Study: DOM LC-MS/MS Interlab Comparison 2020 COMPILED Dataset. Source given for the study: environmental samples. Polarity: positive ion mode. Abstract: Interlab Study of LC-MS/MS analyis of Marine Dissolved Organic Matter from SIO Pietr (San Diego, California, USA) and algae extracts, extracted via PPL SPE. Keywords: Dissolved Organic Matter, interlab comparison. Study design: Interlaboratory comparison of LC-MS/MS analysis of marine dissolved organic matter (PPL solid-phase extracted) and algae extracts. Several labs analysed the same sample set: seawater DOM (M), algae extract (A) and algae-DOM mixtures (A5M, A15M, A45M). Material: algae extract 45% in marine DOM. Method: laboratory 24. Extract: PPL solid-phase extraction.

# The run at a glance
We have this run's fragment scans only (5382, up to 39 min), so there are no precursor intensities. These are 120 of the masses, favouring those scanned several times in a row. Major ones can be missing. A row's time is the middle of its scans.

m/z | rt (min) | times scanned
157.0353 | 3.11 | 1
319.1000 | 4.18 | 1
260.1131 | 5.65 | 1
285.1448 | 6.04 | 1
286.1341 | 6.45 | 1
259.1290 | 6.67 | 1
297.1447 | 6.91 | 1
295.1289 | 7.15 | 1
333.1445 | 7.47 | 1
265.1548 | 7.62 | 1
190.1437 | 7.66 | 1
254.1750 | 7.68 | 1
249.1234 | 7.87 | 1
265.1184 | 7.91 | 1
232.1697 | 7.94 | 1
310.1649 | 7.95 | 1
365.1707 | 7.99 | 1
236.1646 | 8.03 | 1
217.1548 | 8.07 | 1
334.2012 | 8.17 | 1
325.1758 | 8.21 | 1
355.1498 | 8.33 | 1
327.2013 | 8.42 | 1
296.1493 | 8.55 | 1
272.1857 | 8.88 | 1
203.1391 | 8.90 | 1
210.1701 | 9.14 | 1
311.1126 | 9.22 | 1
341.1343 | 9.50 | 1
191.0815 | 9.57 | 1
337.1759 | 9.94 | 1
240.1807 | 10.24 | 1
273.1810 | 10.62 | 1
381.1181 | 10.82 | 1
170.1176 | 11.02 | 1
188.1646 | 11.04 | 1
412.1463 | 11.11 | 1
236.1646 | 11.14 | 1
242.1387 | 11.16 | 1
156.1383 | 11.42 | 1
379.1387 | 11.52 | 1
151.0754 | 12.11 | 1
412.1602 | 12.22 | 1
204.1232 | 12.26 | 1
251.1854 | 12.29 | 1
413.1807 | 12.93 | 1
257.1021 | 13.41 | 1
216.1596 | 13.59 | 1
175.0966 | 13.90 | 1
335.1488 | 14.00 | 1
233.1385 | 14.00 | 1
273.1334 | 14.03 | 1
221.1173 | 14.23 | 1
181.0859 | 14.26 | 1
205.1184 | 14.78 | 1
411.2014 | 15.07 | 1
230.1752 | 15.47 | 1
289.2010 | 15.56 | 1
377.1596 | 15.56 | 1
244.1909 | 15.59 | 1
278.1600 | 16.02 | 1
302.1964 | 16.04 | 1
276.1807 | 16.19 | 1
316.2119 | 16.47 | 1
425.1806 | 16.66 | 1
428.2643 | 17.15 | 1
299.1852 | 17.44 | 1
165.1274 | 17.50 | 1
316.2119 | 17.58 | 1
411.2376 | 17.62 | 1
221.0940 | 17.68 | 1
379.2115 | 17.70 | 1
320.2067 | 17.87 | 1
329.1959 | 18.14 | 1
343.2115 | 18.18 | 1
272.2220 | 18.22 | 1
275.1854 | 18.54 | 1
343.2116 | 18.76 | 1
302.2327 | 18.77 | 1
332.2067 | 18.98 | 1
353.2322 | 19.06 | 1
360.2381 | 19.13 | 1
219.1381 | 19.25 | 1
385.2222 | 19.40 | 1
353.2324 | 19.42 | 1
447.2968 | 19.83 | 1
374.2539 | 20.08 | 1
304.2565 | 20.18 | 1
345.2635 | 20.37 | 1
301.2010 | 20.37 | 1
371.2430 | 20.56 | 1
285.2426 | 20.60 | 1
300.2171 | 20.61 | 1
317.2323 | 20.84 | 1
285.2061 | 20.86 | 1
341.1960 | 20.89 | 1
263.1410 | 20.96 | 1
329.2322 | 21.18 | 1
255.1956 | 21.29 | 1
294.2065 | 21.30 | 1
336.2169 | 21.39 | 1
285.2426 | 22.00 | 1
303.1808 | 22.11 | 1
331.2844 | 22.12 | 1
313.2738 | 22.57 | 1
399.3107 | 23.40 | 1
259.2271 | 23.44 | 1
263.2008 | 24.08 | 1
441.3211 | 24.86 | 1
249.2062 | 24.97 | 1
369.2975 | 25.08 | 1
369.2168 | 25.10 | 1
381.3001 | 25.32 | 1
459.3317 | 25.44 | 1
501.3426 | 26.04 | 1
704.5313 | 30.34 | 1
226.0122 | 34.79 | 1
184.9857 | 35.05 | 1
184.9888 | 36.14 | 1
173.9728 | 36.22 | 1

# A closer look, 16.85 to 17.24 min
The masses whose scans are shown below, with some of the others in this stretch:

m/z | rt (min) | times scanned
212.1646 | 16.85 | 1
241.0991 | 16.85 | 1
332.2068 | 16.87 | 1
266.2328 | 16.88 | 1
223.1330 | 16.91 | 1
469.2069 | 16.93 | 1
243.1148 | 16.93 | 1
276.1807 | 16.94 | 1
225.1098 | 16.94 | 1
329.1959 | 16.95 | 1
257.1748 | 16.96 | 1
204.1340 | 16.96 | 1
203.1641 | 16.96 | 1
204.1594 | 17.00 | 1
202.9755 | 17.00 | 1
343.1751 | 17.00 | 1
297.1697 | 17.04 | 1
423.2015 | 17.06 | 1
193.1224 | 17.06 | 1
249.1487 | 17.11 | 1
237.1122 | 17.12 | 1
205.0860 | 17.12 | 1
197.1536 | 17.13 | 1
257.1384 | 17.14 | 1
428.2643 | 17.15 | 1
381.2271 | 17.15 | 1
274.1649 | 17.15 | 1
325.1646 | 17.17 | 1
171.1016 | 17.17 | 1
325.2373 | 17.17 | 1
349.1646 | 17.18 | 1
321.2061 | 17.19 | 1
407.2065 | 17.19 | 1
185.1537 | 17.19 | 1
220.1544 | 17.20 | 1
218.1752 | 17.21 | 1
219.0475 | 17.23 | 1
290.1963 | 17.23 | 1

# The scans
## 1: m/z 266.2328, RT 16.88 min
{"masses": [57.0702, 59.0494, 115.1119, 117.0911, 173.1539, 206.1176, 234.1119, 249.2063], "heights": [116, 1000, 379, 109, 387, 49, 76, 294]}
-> Neutral losses: NH3 to 249.2063. [M+NH4]+ of C13H28O4; a weak lead is Tri(propylene glycol) butyl ether, CCCCOCC(C)OCC(C)OCC(C)O or something close to it.
Ranked candidates for C13H28O4 [M+NH4]+: Tri(propylene glycol) butyl ether, CCCCOCC(C)OCC(C)OCC(C)O (0.37); 3-[3-(3-butoxypropoxy)propoxy]propan-1-ol, CCCCOCCCOCCCOCCCO (0.14); something else (0.49)

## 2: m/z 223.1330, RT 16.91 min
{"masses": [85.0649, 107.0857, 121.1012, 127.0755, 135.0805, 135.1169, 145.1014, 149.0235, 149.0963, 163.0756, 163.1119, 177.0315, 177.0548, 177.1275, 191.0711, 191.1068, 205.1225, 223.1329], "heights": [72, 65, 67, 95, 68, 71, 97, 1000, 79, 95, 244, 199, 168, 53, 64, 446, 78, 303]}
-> Neutral losses: CH4O to 191.1068, C2H4O2 to 163.1119. Assigned product ions: 191.1068 C12H15O2+, 163.1119 C11H15O+, 163.0756 C10H11O2+, 149.0963 C10H13O+, 145.1014 C11H13+, 127.0755 C7H11O2+. Likely formula C13H18O3 ([M+H]+, ion C13H19O3+). Much of the strong signal is not assigned to this ion.

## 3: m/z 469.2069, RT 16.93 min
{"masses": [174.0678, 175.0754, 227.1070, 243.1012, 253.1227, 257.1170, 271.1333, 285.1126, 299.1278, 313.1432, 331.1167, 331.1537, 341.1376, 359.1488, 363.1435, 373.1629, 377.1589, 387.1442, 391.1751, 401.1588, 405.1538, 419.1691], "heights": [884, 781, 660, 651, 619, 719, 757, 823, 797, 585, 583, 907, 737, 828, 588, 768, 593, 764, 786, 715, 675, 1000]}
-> Tentative composition C23H33O10+.

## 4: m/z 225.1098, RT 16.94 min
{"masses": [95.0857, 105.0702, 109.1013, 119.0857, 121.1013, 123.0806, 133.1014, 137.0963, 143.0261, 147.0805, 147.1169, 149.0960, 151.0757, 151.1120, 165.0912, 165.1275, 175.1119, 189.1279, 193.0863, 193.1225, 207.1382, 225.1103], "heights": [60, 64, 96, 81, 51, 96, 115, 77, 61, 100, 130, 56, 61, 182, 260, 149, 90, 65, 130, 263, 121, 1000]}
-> Likely formula C10H18O4 ([M+Na]+, ion C10H18NaO4+).

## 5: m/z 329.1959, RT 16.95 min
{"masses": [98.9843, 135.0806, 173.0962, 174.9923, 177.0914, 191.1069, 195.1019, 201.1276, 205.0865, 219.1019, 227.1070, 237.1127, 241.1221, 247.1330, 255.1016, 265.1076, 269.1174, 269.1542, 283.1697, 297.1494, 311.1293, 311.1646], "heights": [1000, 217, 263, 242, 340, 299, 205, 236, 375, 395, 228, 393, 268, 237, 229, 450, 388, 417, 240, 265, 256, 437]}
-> Small ions: 135.0806 C9H11O+. No confident formula. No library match.

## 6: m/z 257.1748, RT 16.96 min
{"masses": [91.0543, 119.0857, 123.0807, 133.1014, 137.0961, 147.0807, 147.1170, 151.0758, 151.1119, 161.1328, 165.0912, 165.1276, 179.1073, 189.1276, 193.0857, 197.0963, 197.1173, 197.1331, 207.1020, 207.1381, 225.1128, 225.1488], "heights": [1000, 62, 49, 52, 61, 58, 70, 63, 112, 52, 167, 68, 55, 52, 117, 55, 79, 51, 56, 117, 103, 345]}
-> Neutral losses: CH4O to 225.1488. Fragments: 225.1488 C13H21O3+, 91.0543 C7H7+. Likely formula C14H24O4 ([M+H]+, ion C14H25O4+).

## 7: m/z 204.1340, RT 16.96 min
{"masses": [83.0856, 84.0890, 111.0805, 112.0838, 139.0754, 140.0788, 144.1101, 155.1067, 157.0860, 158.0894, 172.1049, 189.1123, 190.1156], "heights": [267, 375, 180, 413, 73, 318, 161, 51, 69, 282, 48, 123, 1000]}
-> Small ions: 157.0860 C8H13O3+, 111.0805 C7H11O+, 83.0856 C6H11+. No confident formula. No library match.

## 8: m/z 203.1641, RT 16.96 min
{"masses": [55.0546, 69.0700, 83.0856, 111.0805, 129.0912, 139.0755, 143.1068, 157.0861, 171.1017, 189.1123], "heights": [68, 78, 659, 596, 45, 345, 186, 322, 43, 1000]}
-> Likely formula C11H22O3 ([M+H]+, ion C11H23O3+). Much of the strong signal is not assigned to this ion.

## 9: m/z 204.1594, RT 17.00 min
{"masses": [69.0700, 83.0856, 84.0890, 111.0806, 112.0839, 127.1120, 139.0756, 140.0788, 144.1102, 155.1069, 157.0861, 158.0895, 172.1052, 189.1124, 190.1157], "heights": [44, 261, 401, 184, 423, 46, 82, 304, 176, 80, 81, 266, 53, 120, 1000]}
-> Likely formula C10H18O3 ([M+NH4]+, ion C10H22NO3+). Much of the strong signal is not assigned to this ion.

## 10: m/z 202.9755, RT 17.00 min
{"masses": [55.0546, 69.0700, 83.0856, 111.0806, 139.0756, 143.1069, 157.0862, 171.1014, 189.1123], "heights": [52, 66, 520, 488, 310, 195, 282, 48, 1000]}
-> No confident formula. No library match.

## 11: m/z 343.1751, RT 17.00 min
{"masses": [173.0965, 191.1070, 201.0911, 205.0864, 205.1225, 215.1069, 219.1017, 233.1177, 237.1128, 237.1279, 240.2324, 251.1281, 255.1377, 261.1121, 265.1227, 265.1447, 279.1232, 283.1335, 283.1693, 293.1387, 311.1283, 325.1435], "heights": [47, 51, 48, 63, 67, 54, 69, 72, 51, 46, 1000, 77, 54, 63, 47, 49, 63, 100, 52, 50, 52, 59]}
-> Tentative composition C17H27O7+. This ion alone may not settle the call. Much of the strong signal is not assigned to this ion.

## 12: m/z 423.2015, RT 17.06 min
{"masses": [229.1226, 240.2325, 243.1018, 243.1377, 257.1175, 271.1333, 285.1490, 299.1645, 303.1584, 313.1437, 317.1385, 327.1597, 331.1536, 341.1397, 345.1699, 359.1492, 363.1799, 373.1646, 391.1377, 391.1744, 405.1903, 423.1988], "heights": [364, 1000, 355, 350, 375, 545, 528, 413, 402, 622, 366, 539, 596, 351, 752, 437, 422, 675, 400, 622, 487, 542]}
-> Neutral losses: H2O to 405.1903, CH4O to 391.1744, C2H4O2 to 363.1799, C6H12O6 to 243.1377. No confident formula. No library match.

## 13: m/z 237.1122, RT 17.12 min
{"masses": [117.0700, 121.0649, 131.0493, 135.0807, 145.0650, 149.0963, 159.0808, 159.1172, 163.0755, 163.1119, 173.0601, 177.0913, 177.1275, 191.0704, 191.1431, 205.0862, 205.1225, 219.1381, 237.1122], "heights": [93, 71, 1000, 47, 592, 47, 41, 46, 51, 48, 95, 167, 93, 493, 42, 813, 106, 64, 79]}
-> Likely formula C13H16O4 ([M+H]+, ion C13H17O4+).

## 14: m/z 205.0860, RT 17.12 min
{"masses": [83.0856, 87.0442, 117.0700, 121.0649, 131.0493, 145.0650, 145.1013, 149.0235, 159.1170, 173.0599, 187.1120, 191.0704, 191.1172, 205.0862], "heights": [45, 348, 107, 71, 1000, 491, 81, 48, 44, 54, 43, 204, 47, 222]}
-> Assigned product ions: 145.0650 C10H9O+, 131.0493 C9H7O+, 87.0442 C4H7O2+. Composition C12H13O3+; not identified further.

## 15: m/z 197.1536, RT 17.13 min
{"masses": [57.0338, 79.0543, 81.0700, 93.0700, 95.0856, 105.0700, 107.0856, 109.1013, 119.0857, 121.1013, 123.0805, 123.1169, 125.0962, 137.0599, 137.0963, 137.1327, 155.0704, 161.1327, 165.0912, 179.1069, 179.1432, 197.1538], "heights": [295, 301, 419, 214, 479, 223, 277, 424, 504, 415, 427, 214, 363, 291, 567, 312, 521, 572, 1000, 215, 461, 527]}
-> Neutral losses: H2O to 179.1432, 2 H2O to 161.1327, C2H4O2 to 137.1327. Composition C12H21O2+; not identified further.

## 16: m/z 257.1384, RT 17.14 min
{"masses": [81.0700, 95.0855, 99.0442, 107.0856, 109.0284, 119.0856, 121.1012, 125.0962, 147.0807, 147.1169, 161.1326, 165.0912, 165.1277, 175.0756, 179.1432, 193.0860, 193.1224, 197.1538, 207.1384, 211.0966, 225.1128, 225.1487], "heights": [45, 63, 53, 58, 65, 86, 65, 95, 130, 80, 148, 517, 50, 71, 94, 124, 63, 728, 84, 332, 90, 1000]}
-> Neutral losses: C2H6O to 211.0966. Tentative composition C13H21O5+.

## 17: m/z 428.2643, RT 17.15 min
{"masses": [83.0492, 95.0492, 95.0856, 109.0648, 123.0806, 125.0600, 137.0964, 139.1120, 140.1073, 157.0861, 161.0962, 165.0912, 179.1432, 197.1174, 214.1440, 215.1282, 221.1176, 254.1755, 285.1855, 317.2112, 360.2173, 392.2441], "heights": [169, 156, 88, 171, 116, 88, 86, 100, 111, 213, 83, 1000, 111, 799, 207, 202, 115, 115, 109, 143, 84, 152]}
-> Likely formula C22H37NO7 ([M+H]+, ion C22H38NO7+).

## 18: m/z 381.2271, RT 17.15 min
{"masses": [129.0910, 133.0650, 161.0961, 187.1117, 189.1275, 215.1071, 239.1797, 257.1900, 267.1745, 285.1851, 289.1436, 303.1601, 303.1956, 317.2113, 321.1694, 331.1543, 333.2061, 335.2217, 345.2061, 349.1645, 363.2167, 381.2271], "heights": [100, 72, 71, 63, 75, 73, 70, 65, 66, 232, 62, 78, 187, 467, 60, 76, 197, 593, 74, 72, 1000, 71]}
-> Peaks explained: 363.2167 C21H31O5+, 335.2217 C20H31O4+, 333.2061 C20H29O4+, 317.2113 C20H29O3+, 303.1956 C19H27O3+, 285.1851 C19H25O2+. Composition C21H33O6+; not identified further.

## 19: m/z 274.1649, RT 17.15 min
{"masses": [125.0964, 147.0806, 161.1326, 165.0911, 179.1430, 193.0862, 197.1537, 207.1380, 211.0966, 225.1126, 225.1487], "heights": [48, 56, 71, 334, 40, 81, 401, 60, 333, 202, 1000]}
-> Tentative composition C13H24NO5+.

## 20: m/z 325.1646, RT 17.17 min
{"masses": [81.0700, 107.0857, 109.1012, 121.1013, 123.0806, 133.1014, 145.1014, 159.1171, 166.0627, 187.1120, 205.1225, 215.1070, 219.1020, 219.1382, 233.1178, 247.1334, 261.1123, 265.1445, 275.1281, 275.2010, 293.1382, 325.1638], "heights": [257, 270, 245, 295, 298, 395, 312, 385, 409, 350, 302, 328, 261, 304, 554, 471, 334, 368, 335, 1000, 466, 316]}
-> Neutral losses: CH4O to 293.1382, C2H4O2 to 265.1445, C6H12O6 to 145.1014. Likely formula C17H24O6 ([M+H]+, ion C17H25O6+).

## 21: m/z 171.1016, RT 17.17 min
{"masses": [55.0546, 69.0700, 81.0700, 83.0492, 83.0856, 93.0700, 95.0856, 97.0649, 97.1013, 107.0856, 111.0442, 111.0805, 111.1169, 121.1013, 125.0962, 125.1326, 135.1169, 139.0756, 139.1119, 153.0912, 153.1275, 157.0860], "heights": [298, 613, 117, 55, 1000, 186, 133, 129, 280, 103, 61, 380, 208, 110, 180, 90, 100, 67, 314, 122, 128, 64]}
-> Fragments: 111.0805 C7H11O+, 83.0856 C6H11+, 69.0700 C5H9+. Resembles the [M+H-H2O]+ spectrum of FA 13:1;O2 (m/z 227.1642); the precursor differs by -C4H8. 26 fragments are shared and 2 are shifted. Ion formula C9H15O3+. Treat the relationship as a lead only.

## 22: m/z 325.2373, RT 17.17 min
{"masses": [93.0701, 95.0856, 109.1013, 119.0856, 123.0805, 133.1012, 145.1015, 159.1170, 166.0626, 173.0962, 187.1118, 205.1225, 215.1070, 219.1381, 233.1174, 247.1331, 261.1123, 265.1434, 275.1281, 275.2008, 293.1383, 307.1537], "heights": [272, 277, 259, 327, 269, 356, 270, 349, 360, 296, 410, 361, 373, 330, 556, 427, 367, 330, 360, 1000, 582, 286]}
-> Peaks explained: 275.2008 C18H27O2+, 173.0962 C12H13O+, 159.1170 C12H15+, 133.1012 C10H13+, 119.0856 C9H11+, 95.0856 C7H11+. Likely formula C19H32O4 ([M+H]+, ion C19H33O4+).

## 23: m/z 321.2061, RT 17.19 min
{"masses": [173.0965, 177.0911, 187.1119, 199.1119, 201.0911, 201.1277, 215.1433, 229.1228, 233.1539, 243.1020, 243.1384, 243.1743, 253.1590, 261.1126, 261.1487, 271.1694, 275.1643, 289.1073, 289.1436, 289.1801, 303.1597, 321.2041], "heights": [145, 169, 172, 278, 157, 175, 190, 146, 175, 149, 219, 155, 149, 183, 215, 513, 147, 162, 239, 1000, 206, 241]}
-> Neutral losses: CH4O to 289.1801, C2H6O to 275.1643. Likely formula C19H28O4 ([M+H]+, ion C19H29O4+).

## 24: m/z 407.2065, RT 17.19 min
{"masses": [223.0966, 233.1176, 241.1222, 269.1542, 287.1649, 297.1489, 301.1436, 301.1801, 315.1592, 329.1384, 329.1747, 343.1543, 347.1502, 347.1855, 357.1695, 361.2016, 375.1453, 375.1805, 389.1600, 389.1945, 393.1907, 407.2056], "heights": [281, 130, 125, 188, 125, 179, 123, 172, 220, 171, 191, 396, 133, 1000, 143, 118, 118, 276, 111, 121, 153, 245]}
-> Likely formula C22H30O7 ([M+H]+, ion C22H31O7+).

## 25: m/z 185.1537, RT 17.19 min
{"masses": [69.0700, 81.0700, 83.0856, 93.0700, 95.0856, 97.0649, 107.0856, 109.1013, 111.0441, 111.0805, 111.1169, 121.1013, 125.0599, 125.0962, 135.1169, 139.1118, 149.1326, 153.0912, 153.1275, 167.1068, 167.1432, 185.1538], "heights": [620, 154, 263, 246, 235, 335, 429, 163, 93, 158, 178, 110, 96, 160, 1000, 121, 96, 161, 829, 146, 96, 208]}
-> Likely formula C11H20O2 ([M+H]+, ion C11H21O2+).

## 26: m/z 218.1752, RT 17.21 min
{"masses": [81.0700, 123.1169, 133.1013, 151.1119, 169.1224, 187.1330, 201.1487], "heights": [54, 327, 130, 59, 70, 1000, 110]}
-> Peaks explained: 187.1330 C10H19O3+, 123.1169 C9H15+. Composition C11H24NO3+; not identified further.

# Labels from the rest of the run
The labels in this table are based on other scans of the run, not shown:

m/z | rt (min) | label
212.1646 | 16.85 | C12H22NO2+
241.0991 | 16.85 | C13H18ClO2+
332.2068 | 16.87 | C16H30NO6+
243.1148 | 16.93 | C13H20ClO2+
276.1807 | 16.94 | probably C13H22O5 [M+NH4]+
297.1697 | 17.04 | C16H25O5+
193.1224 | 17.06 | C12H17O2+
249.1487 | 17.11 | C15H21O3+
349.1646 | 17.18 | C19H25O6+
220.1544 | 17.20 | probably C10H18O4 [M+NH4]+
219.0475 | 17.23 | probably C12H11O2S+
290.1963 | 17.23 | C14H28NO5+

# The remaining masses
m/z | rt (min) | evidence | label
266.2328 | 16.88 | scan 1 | tentatively Tri(propylene glycol) butyl ether or an isomer, C13H28O4 [M+NH4]+, usually a lab contaminant
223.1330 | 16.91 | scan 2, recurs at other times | probably C13H18O3 [M+H]+ (the spectrum may be mixed) (perhaps background, or a peak's tail)
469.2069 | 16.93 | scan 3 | tentatively C23H33O10+
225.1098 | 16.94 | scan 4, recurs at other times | probably C10H18O4 [M+Na]+ (perhaps background, or a peak's tail)
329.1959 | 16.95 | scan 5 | no label
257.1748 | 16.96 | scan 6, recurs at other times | probably C14H24O4 [M+H]+ (perhaps background, or a peak's tail)
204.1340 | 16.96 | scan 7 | no label
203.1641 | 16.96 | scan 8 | probably C11H22O3 [M+H]+ (the spectrum may be mixed)
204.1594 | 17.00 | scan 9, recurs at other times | probably C10H18O3 [M+NH4]+ (the spectrum may be mixed) (perhaps background, or a peak's tail)
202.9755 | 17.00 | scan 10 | no label
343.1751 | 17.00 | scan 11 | tentatively C17H27O7+ (the spectrum may be mixed)
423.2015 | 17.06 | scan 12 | no label
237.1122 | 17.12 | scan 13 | probably C13H16O4 [M+H]+
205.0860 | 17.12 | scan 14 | C12H13O3+
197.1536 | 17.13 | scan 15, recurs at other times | C12H21O2+ (perhaps background, or a peak's tail)
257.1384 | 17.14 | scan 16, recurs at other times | tentatively C13H21O5+ (perhaps background, or a peak's tail)
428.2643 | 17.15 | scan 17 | probably C22H37NO7 [M+H]+
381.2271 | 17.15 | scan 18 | C21H33O6+
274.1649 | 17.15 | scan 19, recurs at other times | tentatively C13H24NO5+ (perhaps background, or a peak's tail)
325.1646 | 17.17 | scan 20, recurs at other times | probably C17H24O6 [M+H]+ (perhaps background, or a peak's tail)
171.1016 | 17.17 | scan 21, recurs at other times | C9H15O3+ (perhaps background, or a peak's tail)
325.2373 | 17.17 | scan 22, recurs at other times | probably C19H32O4 [M+H]+ (perhaps background, or a peak's tail)
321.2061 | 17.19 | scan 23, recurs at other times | probably C19H28O4 [M+H]+ (perhaps background, or a peak's tail)
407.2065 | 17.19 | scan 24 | probably C22H30O7 [M+H]+
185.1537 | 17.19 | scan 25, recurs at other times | probably C11H20O2 [M+H]+ (perhaps background, or a peak's tail)
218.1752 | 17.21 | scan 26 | C11H24NO3+